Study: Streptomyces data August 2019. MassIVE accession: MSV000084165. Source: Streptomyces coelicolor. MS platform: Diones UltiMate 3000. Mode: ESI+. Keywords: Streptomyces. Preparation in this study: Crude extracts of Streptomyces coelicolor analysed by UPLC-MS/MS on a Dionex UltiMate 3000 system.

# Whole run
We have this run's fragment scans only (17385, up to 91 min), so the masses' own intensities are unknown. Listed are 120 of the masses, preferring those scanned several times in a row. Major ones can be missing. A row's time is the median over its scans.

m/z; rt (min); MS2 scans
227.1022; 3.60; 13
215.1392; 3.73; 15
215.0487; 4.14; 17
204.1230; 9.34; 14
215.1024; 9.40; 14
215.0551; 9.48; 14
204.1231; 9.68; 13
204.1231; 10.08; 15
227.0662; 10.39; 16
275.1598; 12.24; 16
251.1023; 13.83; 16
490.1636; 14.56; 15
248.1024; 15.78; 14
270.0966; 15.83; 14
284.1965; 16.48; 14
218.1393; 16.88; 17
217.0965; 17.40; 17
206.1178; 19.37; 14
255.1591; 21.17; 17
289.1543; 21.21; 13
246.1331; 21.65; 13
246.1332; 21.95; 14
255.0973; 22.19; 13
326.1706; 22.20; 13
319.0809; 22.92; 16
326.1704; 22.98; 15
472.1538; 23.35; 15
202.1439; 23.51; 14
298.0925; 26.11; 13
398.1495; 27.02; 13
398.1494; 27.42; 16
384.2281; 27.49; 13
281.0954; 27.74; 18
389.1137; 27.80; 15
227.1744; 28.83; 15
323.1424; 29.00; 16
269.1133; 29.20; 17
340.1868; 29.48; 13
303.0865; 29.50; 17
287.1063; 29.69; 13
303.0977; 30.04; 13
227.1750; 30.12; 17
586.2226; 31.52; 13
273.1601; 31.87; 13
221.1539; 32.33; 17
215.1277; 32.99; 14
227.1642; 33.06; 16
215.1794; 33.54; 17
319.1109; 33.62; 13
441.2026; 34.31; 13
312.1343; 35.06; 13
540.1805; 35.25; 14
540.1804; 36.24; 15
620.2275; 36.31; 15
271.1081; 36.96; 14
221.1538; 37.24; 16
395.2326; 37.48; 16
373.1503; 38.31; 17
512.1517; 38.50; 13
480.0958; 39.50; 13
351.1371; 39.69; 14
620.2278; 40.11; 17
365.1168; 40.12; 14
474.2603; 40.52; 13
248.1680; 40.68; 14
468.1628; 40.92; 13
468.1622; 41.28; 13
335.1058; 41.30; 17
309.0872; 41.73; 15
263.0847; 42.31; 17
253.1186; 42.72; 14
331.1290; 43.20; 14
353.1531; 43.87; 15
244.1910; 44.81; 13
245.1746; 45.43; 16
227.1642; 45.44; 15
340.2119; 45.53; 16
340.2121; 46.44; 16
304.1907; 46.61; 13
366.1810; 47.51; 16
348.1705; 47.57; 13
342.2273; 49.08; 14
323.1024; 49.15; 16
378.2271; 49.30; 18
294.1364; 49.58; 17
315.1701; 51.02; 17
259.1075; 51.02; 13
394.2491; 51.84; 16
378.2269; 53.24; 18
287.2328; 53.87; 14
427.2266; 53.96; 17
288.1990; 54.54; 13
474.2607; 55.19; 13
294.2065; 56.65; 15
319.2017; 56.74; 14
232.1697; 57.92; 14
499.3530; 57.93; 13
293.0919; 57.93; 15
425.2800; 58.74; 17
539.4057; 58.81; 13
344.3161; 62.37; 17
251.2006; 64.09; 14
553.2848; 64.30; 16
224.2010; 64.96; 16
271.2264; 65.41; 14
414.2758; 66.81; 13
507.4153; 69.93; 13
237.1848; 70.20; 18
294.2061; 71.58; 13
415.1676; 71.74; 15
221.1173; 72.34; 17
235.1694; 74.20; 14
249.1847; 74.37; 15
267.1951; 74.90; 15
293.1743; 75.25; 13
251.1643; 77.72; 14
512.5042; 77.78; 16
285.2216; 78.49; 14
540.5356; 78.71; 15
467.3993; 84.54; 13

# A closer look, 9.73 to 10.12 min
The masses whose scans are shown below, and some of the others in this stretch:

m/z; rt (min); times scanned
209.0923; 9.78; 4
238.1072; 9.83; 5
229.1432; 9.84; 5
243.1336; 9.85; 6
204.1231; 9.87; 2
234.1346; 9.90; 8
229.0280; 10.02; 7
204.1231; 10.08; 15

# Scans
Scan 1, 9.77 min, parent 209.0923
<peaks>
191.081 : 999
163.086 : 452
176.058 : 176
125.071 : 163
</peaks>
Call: Ion C10H13N2O3+, likely [M+H]+ of C10H12N2O3; structure open. Confidence 0.94.
Peaks:
  m/z 191.081 C10H11N2O2+ (loss of H2O)
  m/z 163.086 C9H11N2O+ (loss of CH2O2)
  m/z 125.071 C6H9N2O+ (loss of C4H4O2)

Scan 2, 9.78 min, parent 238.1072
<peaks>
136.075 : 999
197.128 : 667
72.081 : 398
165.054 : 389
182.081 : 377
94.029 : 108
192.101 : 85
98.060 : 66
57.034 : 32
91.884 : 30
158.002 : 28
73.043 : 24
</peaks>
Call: Ion C12H16NO4+, likely [M+H]+ of C12H15NO4; structure open. Confidence 0.96. Likely class: Carboxylic acids and derivatives.
Peaks:
  m/z 192.101 C11H14NO2+ (loss of CH2O2)
  m/z 182.081 C9H12NO3+ (loss of C3H4O)
  m/z 165.054 C9H9O3+ (loss of C3H7NO)
  m/z 136.075 C8H10NO+
  m/z 98.060 C5H8NO+
  m/z 94.029 C5H4NO+
  m/z 72.081 C4H10N+
Structure candidates for C12H15NO4 [M+H]+, most likely first:
  3-(4-hydroxyphenyl)-2-(propanoylamino)propanoic acid, CCC(=O)NC(Cc1ccc(O)cc1)C(=O)O 0.20
  other 0.80

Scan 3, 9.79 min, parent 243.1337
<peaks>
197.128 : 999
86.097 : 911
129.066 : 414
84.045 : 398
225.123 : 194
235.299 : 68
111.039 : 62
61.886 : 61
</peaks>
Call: Ion C11H19N2O4+, likely [M+H]+ of C11H18N2O4; structure open. Confidence 0.84. Likely class: Carboxylic acids and derivatives.
Peaks:
  m/z 225.123 C11H17N2O3+ (loss of H2O)
  m/z 197.128 C10H17N2O2+ (loss of CH2O2)
  m/z 129.066 C5H9N2O2+
  m/z 86.097 C5H12N+
  m/z 84.045 C4H6NO+
Structure candidates for C11H18N2O4 [M+H]+, most likely first:
  3-(5-butan-2-yl-3,6-dioxopiperazin-2-yl)propanoic acid, CCC(C)C1NC(=O)C(CCC(=O)O)NC1=O 0.07
  PyroglutamylIsoleucine, CCC(C)C(NC(=O)C1CCC(=O)N1)C(=O)O 0.06
  Pyroglutamylleucine, CC(C)CC(NC(=O)C1CCC(=O)N1)C(=O)O 0.05
  other 0.82

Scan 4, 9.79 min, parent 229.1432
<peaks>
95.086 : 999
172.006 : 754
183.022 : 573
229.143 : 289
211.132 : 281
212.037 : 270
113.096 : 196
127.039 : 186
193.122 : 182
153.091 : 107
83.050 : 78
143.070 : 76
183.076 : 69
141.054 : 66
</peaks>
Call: Ion C12H21O4+, likely [M+H]+ of C12H20O4; structure open. Confidence 0.96.
Peaks:
  m/z 229.143 C12H21O4+ (precursor)
  m/z 211.132 C12H19O3+ (loss of H2O)
  m/z 193.122 C12H17O2+ (loss of 2 H2O)
  m/z 153.091 C9H13O2+ (loss of C3H8O2)
  m/z 143.070 C7H11O3+ (loss of C5H10O)
  m/z 141.054 C7H9O3+ (loss of C5H12O)
  m/z 127.039 C6H7O3+
  m/z 113.096 C7H13O+
  m/z 95.086 C7H11+
  m/z 83.050 C5H7O+

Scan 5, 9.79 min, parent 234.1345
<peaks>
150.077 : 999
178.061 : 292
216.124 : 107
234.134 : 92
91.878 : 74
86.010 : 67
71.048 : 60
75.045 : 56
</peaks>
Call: Tentative composition C11H16N5O+. Confidence 0.58.
Peaks:
  m/z 234.134 C11H16N5O+ (precursor)
  m/z 216.124 C11H14N5+ (loss of H2O)
  m/z 150.077 C6H8N5+ (loss of C5H8O)

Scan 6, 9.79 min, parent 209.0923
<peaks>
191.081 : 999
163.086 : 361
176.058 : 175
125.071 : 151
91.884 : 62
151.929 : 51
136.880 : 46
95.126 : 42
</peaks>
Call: Ion C10H13N2O3+, likely [M+H]+ of C10H12N2O3; structure open. Confidence 0.92.
Peaks:
  m/z 191.081 C10H11N2O2+ (loss of H2O)
  m/z 163.086 C9H11N2O+ (loss of CH2O2)
  m/z 125.071 C6H9N2O+ (loss of C4H4O2)

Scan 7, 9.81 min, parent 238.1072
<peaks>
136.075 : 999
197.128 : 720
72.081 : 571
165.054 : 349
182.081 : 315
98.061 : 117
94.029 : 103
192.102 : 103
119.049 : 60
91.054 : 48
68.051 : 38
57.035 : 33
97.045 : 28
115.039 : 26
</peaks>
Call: Ion C12H16NO4+, likely [M+H]+ of C12H15NO4; structure open. Confidence 0.96. Likely class: Carboxylic acids and derivatives.
Peaks:
  m/z 192.102 C11H14NO2+ (loss of CH2O2)
  m/z 182.081 C9H12NO3+ (loss of C3H4O)
  m/z 165.054 C9H9O3+ (loss of C3H7NO)
  m/z 136.075 C8H10NO+
  m/z 119.049 C8H7O+
  m/z 98.061 C5H8NO+
  m/z 94.029 C5H4NO+
  m/z 91.054 C7H7+
  m/z 72.081 C4H10N+
Structure candidates for C12H15NO4 [M+H]+, most likely first:
  3-(4-hydroxyphenyl)-2-(propanoylamino)propanoic acid, CCC(=O)NC(Cc1ccc(O)cc1)C(=O)O 0.20
  other 0.80

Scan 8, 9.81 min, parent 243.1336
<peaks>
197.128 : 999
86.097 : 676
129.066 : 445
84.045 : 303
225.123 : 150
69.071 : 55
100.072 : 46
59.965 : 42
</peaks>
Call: Ion C11H19N2O4+, likely [M+H]+ of C11H18N2O4; structure open. Confidence 0.84. Likely class: Carboxylic acids and derivatives.
Peaks:
  m/z 225.123 C11H17N2O3+ (loss of H2O)
  m/z 197.128 C10H17N2O2+ (loss of CH2O2)
  m/z 129.066 C5H9N2O2+
  m/z 86.097 C5H12N+
  m/z 84.045 C4H6NO+
  m/z 69.071 C5H9+
Structure candidates for C11H18N2O4 [M+H]+, most likely first:
  3-(5-butan-2-yl-3,6-dioxopiperazin-2-yl)propanoic acid, CCC(C)C1NC(=O)C(CCC(=O)O)NC1=O 0.07
  PyroglutamylIsoleucine, CCC(C)C(NC(=O)C1CCC(=O)N1)C(=O)O 0.06
  Pyroglutamylleucine, CC(C)CC(NC(=O)C1CCC(=O)N1)C(=O)O 0.05
  other 0.82

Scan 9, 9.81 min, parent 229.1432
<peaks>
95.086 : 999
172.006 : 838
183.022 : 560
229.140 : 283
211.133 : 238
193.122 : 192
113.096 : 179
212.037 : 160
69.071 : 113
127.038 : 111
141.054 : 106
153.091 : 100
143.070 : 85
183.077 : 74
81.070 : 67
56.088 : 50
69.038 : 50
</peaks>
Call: Ion C12H21O4+, likely [M+H]+ of C12H20O4; structure open. Confidence 0.95.
Peaks:
  m/z 229.140 C12H21O4+ (precursor)
  m/z 211.133 C12H19O3+ (loss of H2O)
  m/z 193.122 C12H17O2+ (loss of 2 H2O)
  m/z 153.091 C9H13O2+ (loss of C3H8O2)
  m/z 143.070 C7H11O3+ (loss of C5H10O)
  m/z 141.054 C7H9O3+ (loss of C5H12O)
  m/z 127.038 C6H7O3+
  m/z 113.096 C7H13O+
  m/z 95.086 C7H11+
  m/z 81.070 C6H9+
  m/z 69.071 C5H9+

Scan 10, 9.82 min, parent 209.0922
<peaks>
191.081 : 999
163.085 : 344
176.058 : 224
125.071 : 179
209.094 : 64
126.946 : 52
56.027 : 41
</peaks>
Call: Ion C10H13N2O3+, likely [M+H]+ of C10H12N2O3; structure open. Confidence 0.94.
Peaks:
  m/z 209.094 C10H13N2O3+ (precursor)
  m/z 191.081 C10H11N2O2+ (loss of H2O)
  m/z 163.085 C9H11N2O+ (loss of CH2O2)
  m/z 125.071 C6H9N2O+ (loss of C4H4O2)

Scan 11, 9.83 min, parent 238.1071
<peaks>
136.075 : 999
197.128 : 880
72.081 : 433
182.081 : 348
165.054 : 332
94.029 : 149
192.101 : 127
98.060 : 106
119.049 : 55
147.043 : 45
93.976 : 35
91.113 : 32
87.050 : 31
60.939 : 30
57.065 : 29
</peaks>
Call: Ion C12H16NO4+, likely [M+H]+ of C12H15NO4; structure open. Confidence 0.96. Likely class: Carboxylic acids and derivatives.
Peaks:
  m/z 192.101 C11H14NO2+ (loss of CH2O2)
  m/z 182.081 C9H12NO3+ (loss of C3H4O)
  m/z 165.054 C9H9O3+ (loss of C3H7NO)
  m/z 147.043 C9H7O2+ (loss of C3H9NO2)
  m/z 136.075 C8H10NO+
  m/z 119.049 C8H7O+
  m/z 98.060 C5H8NO+
  m/z 94.029 C5H4NO+
  m/z 72.081 C4H10N+
Structure candidates for C12H15NO4 [M+H]+, most likely first:
  3-(4-hydroxyphenyl)-2-(propanoylamino)propanoic acid, CCC(=O)NC(Cc1ccc(O)cc1)C(=O)O 0.20
  other 0.80

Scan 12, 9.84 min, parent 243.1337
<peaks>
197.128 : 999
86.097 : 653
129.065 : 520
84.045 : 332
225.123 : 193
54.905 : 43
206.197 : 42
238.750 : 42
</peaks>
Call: Ion C11H19N2O4+, likely [M+H]+ of C11H18N2O4; structure open. Confidence 0.84. Likely class: Carboxylic acids and derivatives.
Peaks:
  m/z 225.123 C11H17N2O3+ (loss of H2O)
  m/z 197.128 C10H17N2O2+ (loss of CH2O2)
  m/z 129.065 C5H9N2O2+
  m/z 86.097 C5H12N+
  m/z 84.045 C4H6NO+
Structure candidates for C11H18N2O4 [M+H]+, most likely first:
  3-(5-butan-2-yl-3,6-dioxopiperazin-2-yl)propanoic acid, CCC(C)C1NC(=O)C(CCC(=O)O)NC1=O 0.07
  PyroglutamylIsoleucine, CCC(C)C(NC(=O)C1CCC(=O)N1)C(=O)O 0.06
  Pyroglutamylleucine, CC(C)CC(NC(=O)C1CCC(=O)N1)C(=O)O 0.05
  other 0.82

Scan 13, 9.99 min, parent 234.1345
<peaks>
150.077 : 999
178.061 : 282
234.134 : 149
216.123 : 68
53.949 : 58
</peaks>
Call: Tentative composition C11H16N5O+. Confidence 0.58.
Peaks:
  m/z 234.134 C11H16N5O+ (precursor)
  m/z 216.123 C11H14N5+ (loss of H2O)
  m/z 150.077 C6H8N5+ (loss of C5H8O)

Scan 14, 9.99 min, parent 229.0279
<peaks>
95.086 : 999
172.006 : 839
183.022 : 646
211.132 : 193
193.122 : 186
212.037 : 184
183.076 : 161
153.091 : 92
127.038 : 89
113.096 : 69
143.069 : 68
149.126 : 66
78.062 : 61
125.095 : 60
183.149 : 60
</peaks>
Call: Ion C8H9N2O4S+, likely [M+H]+ of C8H8N2O4S; structure open.

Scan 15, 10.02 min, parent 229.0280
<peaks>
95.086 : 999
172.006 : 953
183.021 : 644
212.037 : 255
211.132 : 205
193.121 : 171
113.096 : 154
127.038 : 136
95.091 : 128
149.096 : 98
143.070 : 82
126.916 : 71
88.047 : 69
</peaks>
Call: Ion C8H9N2O4S+, likely [M+H]+ of C8H8N2O4S; structure open.

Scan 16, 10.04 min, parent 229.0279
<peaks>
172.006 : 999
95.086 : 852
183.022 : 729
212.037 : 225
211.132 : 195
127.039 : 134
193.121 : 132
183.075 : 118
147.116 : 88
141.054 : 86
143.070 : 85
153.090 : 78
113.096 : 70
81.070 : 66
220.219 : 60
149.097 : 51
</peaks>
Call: Ion C8H9N2O4S+, likely [M+H]+ of C8H8N2O4S; structure open. Confidence 0.87. Likely class: Carboxylic acids and derivatives.
Peaks:
  m/z 183.022 C7H7N2O2S+ (loss of CH2O2)
  m/z 172.006 C6H6NO3S+ (loss of C2H3NO)
  m/z 141.054 C7H9O3+ (loss of CN2OS)
  m/z 127.039 C6H7O3+
  m/z 81.070 C6H9+
Structure candidates for C8H8N2O4S [M+H]+, most likely first:
  CC(=O)c1nc(C(=O)NCC(=O)O)cs1 (in silico) 0.20
  other 0.80

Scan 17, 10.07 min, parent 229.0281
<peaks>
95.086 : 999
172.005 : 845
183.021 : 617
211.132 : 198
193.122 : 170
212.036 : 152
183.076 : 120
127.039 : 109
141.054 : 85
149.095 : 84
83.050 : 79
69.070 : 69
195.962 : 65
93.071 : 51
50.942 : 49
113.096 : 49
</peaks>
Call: Ion C8H9N2O4S+, likely [M+H]+ of C8H8N2O4S; structure open.

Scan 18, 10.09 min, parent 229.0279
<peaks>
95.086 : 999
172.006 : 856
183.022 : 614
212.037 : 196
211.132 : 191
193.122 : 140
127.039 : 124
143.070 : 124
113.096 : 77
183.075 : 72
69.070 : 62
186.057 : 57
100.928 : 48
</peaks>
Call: Ion C8H9N2O4S+, likely [M+H]+ of C8H8N2O4S; structure open.

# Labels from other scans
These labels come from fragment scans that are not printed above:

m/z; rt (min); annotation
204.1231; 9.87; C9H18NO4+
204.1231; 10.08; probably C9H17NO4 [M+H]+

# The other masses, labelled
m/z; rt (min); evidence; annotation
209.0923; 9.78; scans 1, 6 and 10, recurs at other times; probably C10H12N2O3 [M+H]+ (perhaps background, or a peak's tail)
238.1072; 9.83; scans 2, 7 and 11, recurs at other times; probably C12H15NO4 [M+H]+ (perhaps background, or a peak's tail)
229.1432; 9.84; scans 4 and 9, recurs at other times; probably C12H20O4 [M+H]+ (perhaps background, or a peak's tail)
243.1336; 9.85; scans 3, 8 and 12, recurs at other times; probably C11H18N2O4 [M+H]+ (perhaps background, or a peak's tail)
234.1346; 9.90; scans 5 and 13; tentatively C11H16N5O+
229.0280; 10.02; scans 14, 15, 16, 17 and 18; probably C8H8N2O4S [M+H]+